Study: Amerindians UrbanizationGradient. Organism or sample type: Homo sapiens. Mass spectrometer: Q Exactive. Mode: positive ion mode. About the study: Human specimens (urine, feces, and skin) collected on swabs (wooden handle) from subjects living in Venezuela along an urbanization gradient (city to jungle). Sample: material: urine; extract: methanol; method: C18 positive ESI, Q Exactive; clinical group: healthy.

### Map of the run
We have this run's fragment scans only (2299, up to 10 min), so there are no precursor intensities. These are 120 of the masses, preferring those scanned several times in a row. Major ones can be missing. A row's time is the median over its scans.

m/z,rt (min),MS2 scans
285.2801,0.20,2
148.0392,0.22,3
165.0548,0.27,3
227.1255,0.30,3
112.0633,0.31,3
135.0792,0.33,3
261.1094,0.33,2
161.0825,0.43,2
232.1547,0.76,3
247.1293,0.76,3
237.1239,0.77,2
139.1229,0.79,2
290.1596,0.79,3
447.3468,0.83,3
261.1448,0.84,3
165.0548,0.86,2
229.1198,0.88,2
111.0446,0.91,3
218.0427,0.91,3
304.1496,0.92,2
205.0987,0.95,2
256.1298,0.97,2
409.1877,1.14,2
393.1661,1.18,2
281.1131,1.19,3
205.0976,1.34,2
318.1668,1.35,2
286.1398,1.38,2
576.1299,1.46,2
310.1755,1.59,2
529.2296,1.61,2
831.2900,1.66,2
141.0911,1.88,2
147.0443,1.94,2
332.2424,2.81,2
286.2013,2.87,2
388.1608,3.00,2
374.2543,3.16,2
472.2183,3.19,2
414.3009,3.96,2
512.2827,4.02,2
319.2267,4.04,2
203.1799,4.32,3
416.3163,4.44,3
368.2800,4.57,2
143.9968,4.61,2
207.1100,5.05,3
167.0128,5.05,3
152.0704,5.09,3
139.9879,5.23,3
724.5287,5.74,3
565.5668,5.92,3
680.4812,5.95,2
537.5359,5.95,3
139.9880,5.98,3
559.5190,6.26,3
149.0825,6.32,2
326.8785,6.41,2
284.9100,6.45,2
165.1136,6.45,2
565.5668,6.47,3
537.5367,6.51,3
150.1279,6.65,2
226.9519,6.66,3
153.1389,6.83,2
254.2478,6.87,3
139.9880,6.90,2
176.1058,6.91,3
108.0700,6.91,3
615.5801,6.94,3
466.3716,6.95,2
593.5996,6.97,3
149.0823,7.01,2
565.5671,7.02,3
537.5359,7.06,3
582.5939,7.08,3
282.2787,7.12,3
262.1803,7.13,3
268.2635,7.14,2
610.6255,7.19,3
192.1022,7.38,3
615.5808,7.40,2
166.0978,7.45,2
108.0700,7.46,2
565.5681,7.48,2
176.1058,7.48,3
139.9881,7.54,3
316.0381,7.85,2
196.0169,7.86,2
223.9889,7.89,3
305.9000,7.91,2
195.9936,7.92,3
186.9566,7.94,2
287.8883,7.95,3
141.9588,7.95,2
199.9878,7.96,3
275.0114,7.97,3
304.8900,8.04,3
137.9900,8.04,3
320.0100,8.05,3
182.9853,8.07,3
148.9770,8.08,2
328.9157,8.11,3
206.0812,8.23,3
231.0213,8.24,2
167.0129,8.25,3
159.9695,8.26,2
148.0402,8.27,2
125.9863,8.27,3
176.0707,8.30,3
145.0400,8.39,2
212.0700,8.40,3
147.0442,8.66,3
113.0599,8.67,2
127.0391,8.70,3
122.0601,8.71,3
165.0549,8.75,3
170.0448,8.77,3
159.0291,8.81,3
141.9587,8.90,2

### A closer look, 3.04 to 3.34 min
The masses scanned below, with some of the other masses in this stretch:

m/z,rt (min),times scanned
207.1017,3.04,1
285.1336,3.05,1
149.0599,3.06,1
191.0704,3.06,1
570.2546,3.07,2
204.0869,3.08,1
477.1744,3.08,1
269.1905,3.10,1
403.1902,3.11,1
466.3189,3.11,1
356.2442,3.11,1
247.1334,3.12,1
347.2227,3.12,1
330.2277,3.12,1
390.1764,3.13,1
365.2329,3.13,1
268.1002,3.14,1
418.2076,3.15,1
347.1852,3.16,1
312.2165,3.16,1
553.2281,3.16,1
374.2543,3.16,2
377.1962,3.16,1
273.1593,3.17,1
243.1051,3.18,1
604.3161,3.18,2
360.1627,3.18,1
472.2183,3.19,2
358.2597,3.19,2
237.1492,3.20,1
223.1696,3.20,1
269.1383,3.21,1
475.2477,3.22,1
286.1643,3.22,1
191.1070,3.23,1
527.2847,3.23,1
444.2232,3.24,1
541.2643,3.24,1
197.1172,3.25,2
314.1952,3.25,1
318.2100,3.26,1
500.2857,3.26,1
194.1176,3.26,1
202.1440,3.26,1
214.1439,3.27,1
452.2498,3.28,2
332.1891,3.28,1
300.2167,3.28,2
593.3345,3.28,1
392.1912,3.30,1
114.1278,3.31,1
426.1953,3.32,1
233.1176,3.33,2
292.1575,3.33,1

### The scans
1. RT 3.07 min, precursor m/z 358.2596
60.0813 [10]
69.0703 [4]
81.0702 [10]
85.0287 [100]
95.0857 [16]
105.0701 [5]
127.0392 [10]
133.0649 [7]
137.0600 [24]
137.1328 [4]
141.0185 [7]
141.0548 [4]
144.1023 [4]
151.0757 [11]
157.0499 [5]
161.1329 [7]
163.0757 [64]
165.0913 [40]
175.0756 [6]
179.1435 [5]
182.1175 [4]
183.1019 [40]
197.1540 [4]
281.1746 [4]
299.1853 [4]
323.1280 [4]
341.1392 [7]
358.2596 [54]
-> CAR 12:1;O, C19H35NO5, [M+H]+; acylcarnitine by its class-specific fragments. The places of the oxygens and of any double bond are not determined.
Fragment ions:
- 60.0813: C3H10N+
- 69.0703: C5H9+
- 81.0702: C6H9+
- 85.0287: C4H5O2+
- 95.0857: C7H11+
- 105.0701: C8H9+
- 127.0392: C6H7O3+
- 133.0649: C9H9O+
- 137.0600: C8H9O2+
- 137.1328: C10H17+
- 141.0185: C6H5O4+
- 141.0548: C7H9O3+
- 144.1023: C7H14NO2+
- 151.0757: C9H11O2+
- 157.0499: C7H9O4+
- 161.1329: C12H17+
- 163.0757: C10H11O2+
- 165.0913: C10H13O2+
- 175.0756: C11H11O2+
- 179.1435: C12H19O+ (C7H17NO4 lost)
- 182.1175: C10H16NO2+ (C9H20O3 lost)
- 183.1019: C10H15O3+ (C9H21NO2 lost)
- 197.1540: C12H21O2+ (C7H15NO3 lost)
- 281.1746: C16H25O4+
- 299.1853: C16H27O5+ (C3H9N lost)
- 358.2596: precursor

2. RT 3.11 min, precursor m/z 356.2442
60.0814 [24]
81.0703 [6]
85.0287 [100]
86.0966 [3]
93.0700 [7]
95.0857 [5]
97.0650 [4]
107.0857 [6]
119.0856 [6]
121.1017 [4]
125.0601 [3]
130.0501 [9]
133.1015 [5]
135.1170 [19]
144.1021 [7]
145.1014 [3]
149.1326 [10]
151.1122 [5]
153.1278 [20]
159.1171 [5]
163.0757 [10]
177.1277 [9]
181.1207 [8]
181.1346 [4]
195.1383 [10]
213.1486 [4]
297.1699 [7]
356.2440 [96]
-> [M+H]+ of CAR 12:2;O, C19H33NO5 (rule-based lipid annotation).
Fragment ions:
- 60.0814: C3H10N+
- 81.0703: C6H9+
- 85.0287: C4H5O2+
- 93.0700: C7H9+
- 95.0857: C7H11+
- 107.0857: C8H11+
- 119.0856: C9H11+
- 121.1017: C9H13+
- 130.0501: C5H8NO3+
- 133.1015: C10H13+
- 135.1170: C10H15+
- 144.1021: C7H14NO2+
- 149.1326: C11H17+
- 151.1122: C10H15O+
- 153.1278: C10H17O+
- 159.1171: C12H15+
- 163.0757: C10H11O2+
- 177.1277: C12H17O+ (C7H17NO4 lost)
- 195.1383: C12H19O2+ (C7H15NO3 lost)
- 213.1486: C12H21O3+ (C7H13NO2 lost)
- 297.1699: C16H25O5+ (C3H9N lost)
- 356.2440: precursor

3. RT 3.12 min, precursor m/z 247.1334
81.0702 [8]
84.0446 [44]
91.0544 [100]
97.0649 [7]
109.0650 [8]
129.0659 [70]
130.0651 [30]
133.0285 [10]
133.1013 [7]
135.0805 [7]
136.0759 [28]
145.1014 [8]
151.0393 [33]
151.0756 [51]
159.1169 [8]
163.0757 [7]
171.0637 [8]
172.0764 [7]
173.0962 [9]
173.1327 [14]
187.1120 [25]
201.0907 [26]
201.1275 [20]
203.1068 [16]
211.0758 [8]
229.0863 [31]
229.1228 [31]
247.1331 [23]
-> Composition C15H19O3+; not identified further.
Fragment ions:
- 81.0702: C6H9+ (C9H10O3 lost)
- 91.0544: C7H7+ (C8H12O3 lost)
- 97.0649: C6H9O+ (C9H10O2 lost)
- 109.0650: C7H9O+ (C8H10O2 lost)
- 133.0285: C8H5O2+ (C7H14O lost)
- 133.1013: C10H13+ (C5H6O3 lost)
- 135.0805: C9H11O+ (C6H8O2 lost)
- 145.1014: C11H13+ (C4H6O3 lost)
- 151.0393: C8H7O3+ (C7H12 lost)
- 151.0756: C9H11O2+ (C6H8O lost)
- 159.1169: C12H15+ (C3H4O3 lost)
- 163.0757: C10H11O2+ (C5H8O lost)
- 173.0962: C12H13O+ (C3H6O2 lost)
- 173.1327: C13H17+ (C2H2O3 lost)
- 187.1120: C13H15O+ (C2H4O2 lost)
- 201.0907: C13H13O2+ (C2H6O lost)
- 201.1275: C14H17O+ (CH2O2 lost)
- 203.1068: C13H15O2+ (C2H4O lost)
- 229.1228: C15H17O2+ (H2O lost)
- 247.1331: precursor

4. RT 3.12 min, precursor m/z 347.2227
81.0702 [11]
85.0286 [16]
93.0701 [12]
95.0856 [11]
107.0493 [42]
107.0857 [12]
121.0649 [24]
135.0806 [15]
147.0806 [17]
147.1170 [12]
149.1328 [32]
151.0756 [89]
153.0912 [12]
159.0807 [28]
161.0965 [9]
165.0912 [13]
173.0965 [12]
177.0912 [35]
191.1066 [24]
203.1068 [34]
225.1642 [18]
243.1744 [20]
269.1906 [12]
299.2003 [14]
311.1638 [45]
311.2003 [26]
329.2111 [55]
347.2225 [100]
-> C21H31O4+; most likely C21H30O4 as [M+H]+. No structure assigned.
Ranked candidates:
- Tetrahydrocortisone, CC12CCC(O)CC1CCC1C2C(=O)CC2(C)C1CCC2(O)C(=O)CO as [M+H-H2O]+, p=0.10
- CC12CC(=CO)C(=O)C=C1CCC1C2C(O)CC2(C)C1CCC2(C)O as [M+H]+, p=0.05
- 19-Hydroxydeoxycorticosterone, CC12CCC3C(CCC4=CC(=O)CCC43CO)C1CCC2C(=O)CO as [M+H]+, p=0.03
- none of these, p=0.82
Fragment ions:
- 81.0702: C6H9+
- 85.0286: C4H5O2+
- 93.0701: C7H9+
- 95.0856: C7H11+
- 107.0493: C7H7O+
- 107.0857: C8H11+
- 121.0649: C8H9O+
- 135.0806: C9H11O+
- 147.0806: C10H11O+
- 147.1170: C11H15+
- 149.1328: C11H17+ (C10H14O4 lost)
- 151.0756: C9H11O2+ (C12H20O2 lost)
- 153.0912: C9H13O2+ (C12H18O2 lost)
- 159.0807: C11H11O+ (C10H20O3 lost)
- 161.0965: C11H13O+ (C10H18O3 lost)
- 165.0912: C10H13O2+ (C11H18O2 lost)
- 173.0965: C12H13O+ (C9H18O3 lost)
- 177.0912: C11H13O2+ (C10H18O2 lost)
- 191.1066: C12H15O2+ (C9H16O2 lost)
- 203.1068: C13H15O2+ (C8H16O2 lost)
- 225.1642: C17H21+ (C4H10O4 lost)
- 243.1744: C17H23O+ (C4H8O3 lost)
- 269.1906: C19H25O+ (C2H6O3 lost)
- 299.2003: C20H27O2+ (CH4O2 lost)
- 311.2003: C21H27O2+ (2 H2O lost)
- 329.2111: C21H29O3+ (H2O lost)
- 347.2225: precursor

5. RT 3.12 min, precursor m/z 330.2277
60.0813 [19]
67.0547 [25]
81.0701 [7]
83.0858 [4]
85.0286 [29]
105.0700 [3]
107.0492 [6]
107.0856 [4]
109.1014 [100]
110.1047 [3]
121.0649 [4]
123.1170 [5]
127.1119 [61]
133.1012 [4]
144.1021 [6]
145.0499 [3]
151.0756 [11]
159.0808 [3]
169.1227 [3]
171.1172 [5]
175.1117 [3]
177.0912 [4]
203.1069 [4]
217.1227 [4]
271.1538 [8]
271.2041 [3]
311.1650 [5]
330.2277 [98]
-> C17H32NO5+; most likely C17H31NO5 as [M+H]+. No structure assigned.
Fragment ions:
- 60.0813: C3H10N+
- 67.0547: C5H7+
- 81.0701: C6H9+
- 85.0286: C4H5O2+
- 107.0492: C7H7O+
- 109.1014: C8H13+
- 123.1170: C9H15+
- 127.1119: C8H15O+
- 144.1021: C7H14NO2+ (C10H18O3 lost)
- 151.0756: C9H11O2+
- 171.1172: C13H15+
- 177.0912: C11H13O2+
- 217.1227: C14H17O2+
- 271.1538: C14H23O5+ (C3H9N lost)
- 330.2277: precursor

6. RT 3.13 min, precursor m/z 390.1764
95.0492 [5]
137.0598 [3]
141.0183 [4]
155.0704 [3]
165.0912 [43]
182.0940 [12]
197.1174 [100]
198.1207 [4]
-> C17H28NO9+; most likely C17H24O9 as [M+NH4]+. No structure assigned.
Fragment ions:
- 95.0492: C6H7O+
- 141.0183: C6H5O4+
- 165.0912: C10H13O2+
- 182.0940: C10H14O3+•
- 197.1174: C11H17O3+ (C6H11NO6 lost)

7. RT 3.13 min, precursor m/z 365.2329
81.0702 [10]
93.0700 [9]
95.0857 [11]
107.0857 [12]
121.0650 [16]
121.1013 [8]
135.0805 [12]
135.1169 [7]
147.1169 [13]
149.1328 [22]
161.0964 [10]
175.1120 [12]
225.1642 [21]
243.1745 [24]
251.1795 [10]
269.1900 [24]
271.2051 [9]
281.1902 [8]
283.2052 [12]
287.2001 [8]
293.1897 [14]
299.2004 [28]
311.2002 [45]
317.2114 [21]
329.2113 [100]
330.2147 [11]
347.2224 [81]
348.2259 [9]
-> [M+H]+ of C21H32O5; a weak lead is Tetrahydrocortisone, CC12CCC(O)CC1CCC1C2C(=O)CC2(C)C1CCC2(O)C(=O)CO or something close to it. Likely class: Steroids and steroid derivatives.
Ranked candidates for C21H32O5 [M+H]+:
- Tetrahydrocortisone, CC12CCC(O)CC1CCC1C2C(=O)CC2(C)C1CCC2(O)C(=O)CO, p=0.44
- 18-Hydroxy-11-dehydrotetrahydrocorticosterone, CC12CCC(O)CC1CCC1C2C(=O)CC2(CO)C(C(=O)CO)CCC12, p=0.09
- CC12C=CC(=O)CC1CCC1C2CCC2(C)C1C(O)CC2(O)C(O)CO, p=0.04
- CC12C(=CC(=O)CC1O)CCC1C2CCC2(C)C1CCC2(O)C(O)CO, p=0.04
- none of these, p=0.39
Fragment ions:
- 81.0702: C6H9+
- 93.0700: C7H9+
- 95.0857: C7H11+
- 107.0857: C8H11+
- 121.0650: C8H9O+
- 121.1013: C9H13+
- 135.0805: C9H11O+
- 135.1169: C10H15+
- 147.1169: C11H15+
- 149.1328: C11H17+
- 161.0964: C11H13O+
- 175.1120: C12H15O+ (C9H18O4 lost)
- 243.1745: C17H23O+ (C4H10O4 lost)
- 251.1795: C19H23+
- 269.1900: C19H25O+
- 271.2051: C19H27O+ (C2H6O4 lost)
- 281.1902: C20H25O+
- 283.2052: C20H27O+
- 287.2001: C19H27O2+ (C2H6O3 lost)
- 293.1897: C21H25O+
- 299.2004: C20H27O2+
- 311.2002: C21H27O2+ (3 H2O lost)
- 317.2114: C20H29O3+ (CH4O2 lost)
- 329.2113: C21H29O3+ (2 H2O lost)
- 347.2224: C21H31O4+ (H2O lost)

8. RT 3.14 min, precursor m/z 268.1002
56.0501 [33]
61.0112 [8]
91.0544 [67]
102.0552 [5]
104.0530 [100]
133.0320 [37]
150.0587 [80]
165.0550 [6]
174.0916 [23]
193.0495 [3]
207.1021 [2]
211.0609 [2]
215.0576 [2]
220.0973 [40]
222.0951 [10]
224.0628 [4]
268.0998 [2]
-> [M+H]+ of C13H17NO3S; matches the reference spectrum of CSCCC(NC(=O)Cc1ccccc1)C(=O)O.
Fragment ions:
- 56.0501: C3H6N+
- 61.0112: C2H5S+
- 91.0544: C7H7+ benzyl/tropylium
- 102.0552: C4H8NO2+ (C9H10OS lost)
- 104.0530: C4H10NS+ (C9H8O3 lost)
- 133.0320: C5H9O2S+ (C8H9NO lost)
- 150.0587: C5H12NO2S+ (C8H6O lost)
- 174.0916: C11H12NO+ (C2H6O2S lost)
- 220.0973: C12H14NO3+ (CH4S lost)
- 222.0951: C12H16NOS+ (CH2O2 lost)
- 268.0998: precursor

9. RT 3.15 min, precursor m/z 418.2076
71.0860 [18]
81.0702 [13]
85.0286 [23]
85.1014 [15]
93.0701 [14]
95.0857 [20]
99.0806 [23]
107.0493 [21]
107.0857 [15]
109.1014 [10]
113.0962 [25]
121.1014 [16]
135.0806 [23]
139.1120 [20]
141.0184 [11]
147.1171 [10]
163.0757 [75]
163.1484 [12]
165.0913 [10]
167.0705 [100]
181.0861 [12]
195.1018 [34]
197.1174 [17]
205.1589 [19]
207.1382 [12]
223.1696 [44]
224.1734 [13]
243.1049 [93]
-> Candidate ion formulas, none certain: C19H32NO9+ 0.56. If right, neutral C19H28O9, [M+NH4]+. If C19H32NO9+: peaks explained: 223.1696 C14H23O2+, 207.1382 C13H19O2+, 205.1589 C14H21O+, 197.1174 C11H17O3+, 195.1018 C11H15O3+, 181.0861 C10H13O3+, 167.0705 C9H11O3+, 165.0913 C10H13O2+, 163.1484 C12H19+, 163.0757 C10H11O2+, 147.1171 C11H15+, 141.0184 C6H5O4+, 139.1120 C9H15O+, 135.0806 C9H11O+, 121.1014 C9H13+, 113.0962 C7H13O+, 109.1014 C8H13+, 107.0857 C8H11+, 107.0493 C7H7O+, 99.0806 C6H11O+, 95.0857 C7H11+, 93.0701 C7H9+, 85.1014 C6H13+, 85.0286 C4H5O2+, 81.0702 C6H9+, 71.0860 C5H11+. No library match.

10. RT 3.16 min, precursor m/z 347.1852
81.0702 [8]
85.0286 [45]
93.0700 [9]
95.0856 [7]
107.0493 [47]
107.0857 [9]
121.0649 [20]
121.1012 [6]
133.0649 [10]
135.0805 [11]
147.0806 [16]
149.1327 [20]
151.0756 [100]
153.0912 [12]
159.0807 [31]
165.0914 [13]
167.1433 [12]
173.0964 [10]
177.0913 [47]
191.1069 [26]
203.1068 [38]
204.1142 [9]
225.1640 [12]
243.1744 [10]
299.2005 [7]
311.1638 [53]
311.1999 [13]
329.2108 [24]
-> Composition C20H27O5+; not identified further.
Fragment ions:
- 81.0702: C6H9+
- 85.0286: C4H5O2+
- 93.0700: C7H9+
- 95.0856: C7H11+
- 107.0493: C7H7O+
- 107.0857: C8H11+
- 121.0649: C8H9O+
- 121.1012: C9H13+
- 133.0649: C9H9O+
- 135.0805: C9H11O+
- 147.0806: C10H11O+
- 149.1327: C11H17+ (C9H10O5 lost)
- 151.0756: C9H11O2+ (C11H16O3 lost)
- 153.0912: C9H13O2+ (C11H14O3 lost)
- 159.0807: C11H11O+ (C9H16O4 lost)
- 165.0914: C10H13O2+ (C10H14O3 lost)
- 167.1433: C11H19O+ (C9H8O4 lost)
- 173.0964: C12H13O+ (C8H14O4 lost)
- 177.0913: C11H13O2+ (C9H14O3 lost)
- 191.1069: C12H15O2+ (C8H12O3 lost)
- 203.1068: C13H15O2+ (C7H12O3 lost)
- 225.1640: C17H21+ (C3H6O5 lost)
- 243.1744: C17H23O+ (C3H4O4 lost)
- 311.1638: C20H23O3+ (2 H2O lost)

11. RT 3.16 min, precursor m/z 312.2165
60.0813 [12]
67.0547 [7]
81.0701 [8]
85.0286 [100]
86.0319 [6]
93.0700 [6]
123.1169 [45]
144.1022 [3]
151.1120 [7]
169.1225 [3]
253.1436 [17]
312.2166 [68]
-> CAR 10:2, C17H29NO4, [M+H]+; acylcarnitine by its class-specific fragments.
Fragment ions:
- 60.0813: C3H10N+
- 67.0547: C5H7+
- 81.0701: C6H9+
- 85.0286: C4H5O2+
- 93.0700: C7H9+
- 123.1169: C9H15+ (C8H15NO4 lost)
- 151.1120: C10H15O+ (C7H15NO3 lost)
- 253.1436: C14H21O4+ (C3H9N lost)
- 312.2166: precursor

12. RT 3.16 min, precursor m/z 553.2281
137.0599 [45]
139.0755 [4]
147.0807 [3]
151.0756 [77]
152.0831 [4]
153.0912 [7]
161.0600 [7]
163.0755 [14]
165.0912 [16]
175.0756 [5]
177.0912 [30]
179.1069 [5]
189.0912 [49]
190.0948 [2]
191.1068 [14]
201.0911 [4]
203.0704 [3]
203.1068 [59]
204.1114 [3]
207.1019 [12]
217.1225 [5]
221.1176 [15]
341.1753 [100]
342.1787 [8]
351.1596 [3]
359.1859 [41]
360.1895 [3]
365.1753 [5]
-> C27H37O12+; most likely C27H36O12 as [M+H]+. No structure assigned.
Fragment ions:
- 137.0599: C8H9O2+
- 139.0755: C8H11O2+
- 151.0756: C9H11O2+
- 153.0912: C9H13O2+
- 161.0600: C10H9O2+
- 163.0755: C10H11O2+
- 165.0912: C10H13O2+
- 175.0756: C11H11O2+
- 177.0912: C11H13O2+
- 179.1069: C11H15O2+
- 189.0912: C12H13O2+
- 191.1068: C12H15O2+
- 203.1068: C13H15O2+
- 207.1019: C12H15O3+
- 217.1225: C14H17O2+
- 221.1176: C13H17O3+
- 341.1753: C21H25O4+
- 359.1859: C21H27O5+ (C6H10O7 lost)

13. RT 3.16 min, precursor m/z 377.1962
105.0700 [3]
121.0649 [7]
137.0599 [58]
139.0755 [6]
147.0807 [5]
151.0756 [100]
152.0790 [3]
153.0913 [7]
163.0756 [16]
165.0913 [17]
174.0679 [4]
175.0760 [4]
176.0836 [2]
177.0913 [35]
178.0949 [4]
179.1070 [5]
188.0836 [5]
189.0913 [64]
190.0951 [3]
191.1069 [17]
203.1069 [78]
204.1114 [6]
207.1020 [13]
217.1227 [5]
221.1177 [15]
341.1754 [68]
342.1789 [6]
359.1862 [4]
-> Composition C21H29O6+; not identified further. Likely class: Dibenzylbutane lignans.
Fragment ions:
- 121.0649: C8H9O+
- 137.0599: C8H9O2+
- 139.0755: C8H11O2+
- 147.0807: C10H11O+
- 151.0756: C9H11O2+
- 153.0913: C9H13O2+
- 163.0756: C10H11O2+
- 165.0913: C10H13O2+
- 177.0913: C11H13O2+
- 179.1070: C11H15O2+ (C10H14O4 lost)
- 189.0913: C12H13O2+ (C9H16O4 lost)
- 191.1069: C12H15O2+ (C9H14O4 lost)
- 203.1069: C13H15O2+ (C8H14O4 lost)
- 207.1020: C12H15O3+ (C9H14O3 lost)
- 217.1227: C14H17O2+ (C7H12O4 lost)
- 221.1177: C13H17O3+ (C8H12O3 lost)
- 341.1754: C21H25O4+ (2 H2O lost)
- 359.1862: C21H27O5+ (H2O lost)

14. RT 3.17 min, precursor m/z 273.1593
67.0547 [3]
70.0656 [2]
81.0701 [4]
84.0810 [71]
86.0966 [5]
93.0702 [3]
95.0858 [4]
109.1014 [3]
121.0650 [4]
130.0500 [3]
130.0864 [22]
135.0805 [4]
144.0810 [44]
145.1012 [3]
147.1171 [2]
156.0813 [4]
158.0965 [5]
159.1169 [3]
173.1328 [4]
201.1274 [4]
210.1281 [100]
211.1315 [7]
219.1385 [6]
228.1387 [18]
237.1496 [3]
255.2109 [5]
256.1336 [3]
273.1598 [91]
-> C16H21N2O2+; most likely C16H20N2O2 as [M+H]+. No structure assigned.
Fragment ions:
- 81.0701: C6H9+ (C10H12N2O2 lost)
- 84.0810: C5H10N+ (C11H11NO2 lost)
- 86.0966: C5H12N+ (C11H9NO2 lost)
- 130.0864: C6H12NO2+ (C10H9N lost)
- 144.0810: C10H10N+ (C6H11NO2 lost)
- 158.0965: C11H12N+ (C5H9NO2 lost)
- 210.1281: C15H16N+ (CH5NO2 lost)
- 219.1385: C14H19O2+ (C2H2N2 lost)
- 228.1387: C15H18NO+ (CH3NO lost)
- 273.1598: precursor

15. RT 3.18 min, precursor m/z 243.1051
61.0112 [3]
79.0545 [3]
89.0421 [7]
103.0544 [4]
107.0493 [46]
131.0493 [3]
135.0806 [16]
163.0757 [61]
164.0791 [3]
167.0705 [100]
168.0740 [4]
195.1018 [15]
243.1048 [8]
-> Tentative composition C12H19O3S+.
Fragment ions:
- 89.0421: C4H9S+ (C8H10O3 lost)
- 107.0493: C7H7O+ (C5H12O2S lost)
- 135.0806: C9H11O+ (C3H8O2S lost)
- 163.0757: C10H11O2+
- 167.0705: C9H11O3+ (C3H8S lost)
- 195.1018: C11H15O3+ (CH4S lost)
- 243.1048: precursor

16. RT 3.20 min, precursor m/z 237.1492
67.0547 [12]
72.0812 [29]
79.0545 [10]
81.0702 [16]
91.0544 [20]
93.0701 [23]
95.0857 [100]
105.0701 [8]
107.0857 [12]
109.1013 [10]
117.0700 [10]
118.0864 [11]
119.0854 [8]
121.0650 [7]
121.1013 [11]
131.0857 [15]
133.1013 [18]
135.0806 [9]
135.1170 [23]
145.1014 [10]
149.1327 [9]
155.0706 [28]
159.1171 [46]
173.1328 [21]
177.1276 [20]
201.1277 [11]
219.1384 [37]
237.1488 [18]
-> Composition C14H21O3+; not identified further.
Fragment ions:
- 67.0547: C5H7+ (C9H14O3 lost)
- 79.0545: C6H7+ (C8H14O3 lost)
- 81.0702: C6H9+ (C8H12O3 lost)
- 91.0544: C7H7+ (C7H14O3 lost)
- 93.0701: C7H9+ (C7H12O3 lost)
- 95.0857: C7H11+ (C7H10O3 lost)
- 105.0701: C8H9+ (C6H12O3 lost)
- 107.0857: C8H11+ (C6H10O3 lost)
- 109.1013: C8H13+ (C6H8O3 lost)
- 117.0700: C9H9+ (C5H12O3 lost)
- 119.0854: C9H11+ (C5H10O3 lost)
- 121.0650: C8H9O+ (C6H12O2 lost)
- 121.1013: C9H13+ (C5H8O3 lost)
- 131.0857: C10H11+ (C4H10O3 lost)
- 133.1013: C10H13+ (C4H8O3 lost)
- 135.0806: C9H11O+ (C5H10O2 lost)
- 135.1170: C10H15+ (C4H6O3 lost)
- 145.1014: C11H13+ (C3H8O3 lost)
- 149.1327: C11H17+ (C3H4O3 lost)
- 155.0706: C8H11O3+ (C6H10 lost)
- 159.1171: C12H15+ (C2H6O3 lost)
- 173.1328: C13H17+ (CH2O2 + H2O lost)
- 177.1276: C12H17O+ (C2H4O2 lost)
- 201.1277: C14H17O+ (2 H2O lost)
- 219.1384: C14H19O2+ (H2O lost)
- 237.1488: precursor

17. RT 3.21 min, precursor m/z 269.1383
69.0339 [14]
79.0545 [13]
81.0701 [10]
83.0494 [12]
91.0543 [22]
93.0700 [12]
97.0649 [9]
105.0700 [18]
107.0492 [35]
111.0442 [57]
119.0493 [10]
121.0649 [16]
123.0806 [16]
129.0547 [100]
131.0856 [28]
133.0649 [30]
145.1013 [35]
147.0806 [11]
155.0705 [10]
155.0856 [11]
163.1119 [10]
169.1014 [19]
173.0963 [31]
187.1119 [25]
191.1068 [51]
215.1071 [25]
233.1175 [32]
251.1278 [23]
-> C14H21O5+; most likely C14H20O5 as [M+H]+. No structure assigned.
Fragment ions:
- 69.0339: C4H5O+
- 79.0545: C6H7+ (C8H14O5 lost)
- 81.0701: C6H9+ (C8H12O5 lost)
- 83.0494: C5H7O+ (C9H14O4 lost)
- 91.0543: C7H7+ (C7H14O5 lost)
- 93.0700: C7H9+ (C7H12O5 lost)
- 97.0649: C6H9O+ (C8H12O4 lost)
- 105.0700: C8H9+ (C6H12O5 lost)
- 107.0492: C7H7O+ (C7H14O4 lost)
- 111.0442: C6H7O2+ (C8H14O3 lost)
- 119.0493: C8H7O+ (C6H14O4 lost)
- 121.0649: C8H9O+ (C6H12O4 lost)
- 123.0806: C8H11O+ (C6H10O4 lost)
- 129.0547: C6H9O3+ (C8H12O2 lost)
- 131.0856: C10H11+ (C4H10O5 lost)
- 133.0649: C9H9O+ (C5H12O4 lost)
- 145.1013: C11H13+ (C3H8O5 lost)
- 147.0806: C10H11O+ (C4H10O4 lost)
- 155.0705: C8H11O3+ (C6H10O2 lost)
- 155.0856: C12H11+
- 163.1119: C11H15O+ (C3H6O4 lost)
- 169.1014: C13H13+
- 173.0963: C12H13O+
- 187.1119: C13H15O+
- 191.1068: C12H15O2+ (C2H6O3 lost)
- 215.1071: C14H15O2+ (3 H2O lost)
- 233.1175: C14H17O3+ (2 H2O lost)
- 251.1278: C14H19O4+ (H2O lost)

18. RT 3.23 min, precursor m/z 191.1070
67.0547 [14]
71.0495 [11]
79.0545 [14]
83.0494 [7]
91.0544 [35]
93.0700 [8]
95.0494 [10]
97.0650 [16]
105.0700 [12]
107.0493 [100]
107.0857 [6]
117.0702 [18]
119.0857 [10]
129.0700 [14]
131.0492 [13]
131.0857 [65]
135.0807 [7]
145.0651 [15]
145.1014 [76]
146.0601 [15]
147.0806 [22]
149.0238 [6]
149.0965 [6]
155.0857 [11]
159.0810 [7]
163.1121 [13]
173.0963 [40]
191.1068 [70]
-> Composition C12H15O2+; not identified further.
Fragment ions:
- 67.0547: C5H7+ (C7H8O2 lost)
- 71.0495: C4H7O+ (C8H8O lost)
- 79.0545: C6H7+ (C6H8O2 lost)
- 83.0494: C5H7O+ (C7H8O lost)
- 91.0544: C7H7+ (C5H8O2 lost)
- 93.0700: C7H9+ (C5H6O2 lost)
- 95.0494: C6H7O+ (C6H8O lost)
- 97.0650: C6H9O+ (C6H6O lost)
- 105.0700: C8H9+ (C4H6O2 lost)
- 107.0493: C7H7O+ (C5H8O lost)
- 107.0857: C8H11+ (C4H4O2 lost)
- 117.0702: C9H9+ (C3H6O2 lost)
- 119.0857: C9H11+ (C3H4O2 lost)
- 129.0700: C10H9+ (C2H6O2 lost)
- 131.0492: C9H7O+ (C3H8O lost)
- 131.0857: C10H11+ (C2H4O2 lost)
- 135.0807: C9H11O+ (C3H4O lost)
- 145.0651: C10H9O+ (C2H6O lost)
- 145.1014: C11H13+ (CH2O2 lost)
- 147.0806: C10H11O+ (C2H4O lost)
- 149.0965: C10H13O+ (C2H2O lost)
- 155.0857: C12H11+ (2 H2O lost)
- 159.0810: C11H11O+ (CH4O lost)
- 163.1121: C11H15O+ (CO lost)
- 173.0963: C12H13O+ (H2O lost)
- 191.1068: precursor

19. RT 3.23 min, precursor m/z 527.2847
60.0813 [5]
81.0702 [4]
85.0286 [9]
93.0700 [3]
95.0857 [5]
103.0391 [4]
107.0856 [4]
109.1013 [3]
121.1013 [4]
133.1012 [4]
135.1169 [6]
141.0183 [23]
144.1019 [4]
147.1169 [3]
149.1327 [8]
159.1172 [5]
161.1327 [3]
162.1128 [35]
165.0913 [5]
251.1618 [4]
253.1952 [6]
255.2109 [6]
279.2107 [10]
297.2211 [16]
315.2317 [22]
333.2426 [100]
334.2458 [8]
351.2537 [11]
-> C27H43O10+; most likely C27H42O10 as [M+H]+. No structure assigned. Likely class: Steroids and steroid derivatives.
Ranked candidates for C27H42O10 [M+H]+:
- CC12CC(=O)C3C(CCC4CC(OC5OC(C(=O)O)C(O)C(O)C5O)CCC43C)C1CCC2C(O)CO, p=0.08
- CC12CCC(O)CC1CCC1C2CCC2(C)C1CCC2(O)C(=O)COC1OC(C(=O)O)C(O)C(O)C1O, p=0.04
- none of these, p=0.88
Fragment ions:
- 81.0702: C6H9+
- 85.0286: C4H5O2+
- 95.0857: C7H11+
- 103.0391: C4H7O3+
- 107.0856: C8H11+
- 135.1169: C10H15+
- 141.0183: C6H5O4+
- 149.1327: C11H17+
- 159.1172: C12H15+
- 165.0913: C10H13O2+
- 253.1952: C19H25+
- 255.2109: C19H27+
- 279.2107: C21H27+
- 297.2211: C21H29O+
- 315.2317: C21H31O2+
- 333.2426: C21H33O3+ (C6H10O7 lost)
- 351.2537: C21H35O4+ (C6H8O6 lost)

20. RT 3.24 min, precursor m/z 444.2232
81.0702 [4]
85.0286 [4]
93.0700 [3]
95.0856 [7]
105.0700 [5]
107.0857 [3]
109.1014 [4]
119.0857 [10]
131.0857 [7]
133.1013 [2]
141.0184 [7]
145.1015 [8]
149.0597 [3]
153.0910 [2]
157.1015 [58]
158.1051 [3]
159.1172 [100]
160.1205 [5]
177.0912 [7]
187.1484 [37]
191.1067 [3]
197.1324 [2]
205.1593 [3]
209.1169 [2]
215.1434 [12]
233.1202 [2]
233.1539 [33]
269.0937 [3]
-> Level 3: related to the [M+NH4]+ ion of sonchuside A, CC1=CCC(OC2OC(CO)C(O)C(O)C2O)C(C)=CC2OC(=O)C(C)C2CC1, with +O -H2 (+13.9793 Da). That gives C21H30O9 ([M+NH4]+). The formula is firmer than the structure.
Fragment ions:
- 81.0702: C6H9+
- 93.0700: C7H9+
- 105.0700: C8H9+
- 107.0857: C8H11+
- 109.1014: C8H13+
- 119.0857: C9H11+
- 131.0857: C10H11+
- 133.1013: C10H13+
- 145.1015: C11H13+
- 149.0597: C9H9O2+
- 157.1015: C12H13+
- 159.1172: C12H15+
- 177.0912: C11H13O2+
- 187.1484: C14H19+
- 191.1067: C12H15O2+
- 205.1593: C14H21O+
- 215.1434: C15H19O+
- 233.1539: C15H21O2+

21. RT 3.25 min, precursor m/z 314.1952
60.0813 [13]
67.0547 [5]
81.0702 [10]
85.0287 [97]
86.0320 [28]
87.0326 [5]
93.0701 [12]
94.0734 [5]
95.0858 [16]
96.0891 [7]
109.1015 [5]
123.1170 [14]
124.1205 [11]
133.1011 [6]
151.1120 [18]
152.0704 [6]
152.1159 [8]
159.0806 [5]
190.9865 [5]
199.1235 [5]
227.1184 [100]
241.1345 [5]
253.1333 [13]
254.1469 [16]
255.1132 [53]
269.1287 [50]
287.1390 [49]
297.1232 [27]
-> [M+H]+ of CAR 9:2;O, C16H27NO5 (rule-based lipid annotation). The places of the oxygens and of any double bond are not determined.
Fragment ions:
- 60.0813: C3H10N+
- 67.0547: C5H7+
- 81.0702: C6H9+
- 85.0287: C4H5O2+
- 93.0701: C7H9+
- 95.0858: C7H11+
- 109.1015: C8H13+
- 123.1170: C9H15+ (C7H13NO5 lost)
- 133.1011: C10H13+ (C6H15NO5 lost)
- 151.1120: C10H15O+ (C6H13NO4 lost)
- 152.0704: C8H10NO2+ (C8H18O3 lost)
- 159.0806: C11H11O+

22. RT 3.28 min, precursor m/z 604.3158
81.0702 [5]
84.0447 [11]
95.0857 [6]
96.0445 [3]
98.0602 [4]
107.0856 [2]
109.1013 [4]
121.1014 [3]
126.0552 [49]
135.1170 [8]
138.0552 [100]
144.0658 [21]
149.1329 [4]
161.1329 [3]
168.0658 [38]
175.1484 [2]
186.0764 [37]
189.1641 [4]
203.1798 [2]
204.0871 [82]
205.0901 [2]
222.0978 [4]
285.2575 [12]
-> By mass alone: 144.0658 C6H10NO3+, 135.1170 C10H15+, 95.0857 C7H11+, 84.0447 C4H6NO+, 81.0702 C6H9+. Candidate ion formulas, none certain: C29H50NO10S+ 0.45. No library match.

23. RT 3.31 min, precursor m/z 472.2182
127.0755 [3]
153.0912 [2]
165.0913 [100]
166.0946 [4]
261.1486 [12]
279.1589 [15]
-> Likely alpha-CEHC glucuronide, Cc1c(C)c2c(c(C)c1OC1OC(C(=O)O)C(O)C(O)C1O)CCC(C)(CCC(=O)O)O2 or a close isomer (C22H30O10, [M+NH4]+).
Ranked candidates for C22H30O10 [M+NH4]+:
- alpha-CEHC glucuronide, Cc1c(C)c2c(c(C)c1OC1OC(C(=O)O)C(O)C(O)C1O)CCC(C)(CCC(=O)O)O2, p=0.36
- none of these, p=0.64
Fragment ions:
- 165.0913: C10H13O2+
- 261.1486: C16H21O3+
- 279.1589: C16H23O4+ (C6H11NO6 lost)

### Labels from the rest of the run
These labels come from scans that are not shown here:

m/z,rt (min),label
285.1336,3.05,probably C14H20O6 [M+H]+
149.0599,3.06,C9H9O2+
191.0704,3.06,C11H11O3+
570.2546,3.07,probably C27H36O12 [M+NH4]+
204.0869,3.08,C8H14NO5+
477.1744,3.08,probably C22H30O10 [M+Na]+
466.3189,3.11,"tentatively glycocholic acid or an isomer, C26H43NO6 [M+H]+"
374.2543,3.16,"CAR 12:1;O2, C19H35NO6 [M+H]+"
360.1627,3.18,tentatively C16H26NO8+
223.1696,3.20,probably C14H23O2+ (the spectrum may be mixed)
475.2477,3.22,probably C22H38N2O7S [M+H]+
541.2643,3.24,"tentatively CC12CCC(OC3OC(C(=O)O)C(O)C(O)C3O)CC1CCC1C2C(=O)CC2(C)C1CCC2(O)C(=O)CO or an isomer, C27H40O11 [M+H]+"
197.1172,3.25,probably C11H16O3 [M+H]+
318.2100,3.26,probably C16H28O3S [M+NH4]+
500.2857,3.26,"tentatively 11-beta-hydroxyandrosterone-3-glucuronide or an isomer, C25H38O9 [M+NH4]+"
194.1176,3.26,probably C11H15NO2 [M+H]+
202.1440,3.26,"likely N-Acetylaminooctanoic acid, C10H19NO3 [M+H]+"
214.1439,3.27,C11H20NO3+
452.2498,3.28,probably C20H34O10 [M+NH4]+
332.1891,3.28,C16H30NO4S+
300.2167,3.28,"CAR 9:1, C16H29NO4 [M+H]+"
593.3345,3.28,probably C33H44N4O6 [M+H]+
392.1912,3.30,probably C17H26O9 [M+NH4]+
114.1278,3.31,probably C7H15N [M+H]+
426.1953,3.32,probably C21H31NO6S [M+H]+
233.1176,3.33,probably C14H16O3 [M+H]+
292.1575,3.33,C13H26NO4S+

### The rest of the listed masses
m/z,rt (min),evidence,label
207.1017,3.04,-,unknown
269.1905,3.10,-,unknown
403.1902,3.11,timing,probably [M+K]+ of the molecule that gives 365.2329 (tentatively Tetrahydrocortisone or an isomer)
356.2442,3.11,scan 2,"CAR 12:2;O, C19H33NO5 [M+H]+"
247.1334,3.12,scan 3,C15H19O3+
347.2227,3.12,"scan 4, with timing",probably [M+H-H2O]+ of the molecule that gives 365.2329 (tentatively Tetrahydrocortisone or an isomer)
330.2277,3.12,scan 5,probably C17H31NO5 [M+H]+
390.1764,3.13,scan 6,probably C17H24O9 [M+NH4]+
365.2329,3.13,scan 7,"tentatively Tetrahydrocortisone or an isomer, C21H32O5 [M+H]+"
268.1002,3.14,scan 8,"putatively CSCCC(NC(=O)Cc1ccccc1)C(=O)O, C13H17NO3S [M+H]+"
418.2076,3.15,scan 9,unknown
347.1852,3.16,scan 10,C20H27O5+
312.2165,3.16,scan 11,"CAR 10:2, C17H29NO4 [M+H]+"
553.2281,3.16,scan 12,probably C27H36O12 [M+H]+
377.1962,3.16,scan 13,C21H29O6+
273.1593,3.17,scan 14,probably C16H20N2O2 [M+H]+
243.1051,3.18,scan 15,tentatively C12H19O3S+
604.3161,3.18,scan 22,unknown
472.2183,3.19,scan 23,"likely alpha-CEHC glucuronide or an isomer, C22H30O10 [M+NH4]+"
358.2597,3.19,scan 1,"CAR 12:1;O, C19H35NO5 [M+H]+"
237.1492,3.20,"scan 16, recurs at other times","C14H21O3+ (perhaps background, or a peak's tail)"
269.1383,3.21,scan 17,probably C14H20O5 [M+H]+
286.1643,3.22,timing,probably [M+NH4]+ of the molecule that gives 269.1383 (C14H20O5)
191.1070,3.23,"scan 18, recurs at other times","C12H15O2+ (perhaps background, or a peak's tail)"
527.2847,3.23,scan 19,probably C27H42O10 [M+H]+
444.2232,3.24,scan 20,probably C21H30O9 [M+NH4]+
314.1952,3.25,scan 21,"CAR 9:2;O, C16H27NO5 [M+H]+"

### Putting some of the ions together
- At 3.13 min, 3 masses probably come from one molecule, tentatively Tetrahydrocortisone or an isomer (C21H32O5): 365.2329 [M+H]+, 403.1902 [M+K]+ and 347.2227 [M+H-H2O]+.
- At 3.21 min, 2 masses probably come from one molecule, C14H20O5: 269.1383 [M+H]+ and 286.1643 [M+NH4]+.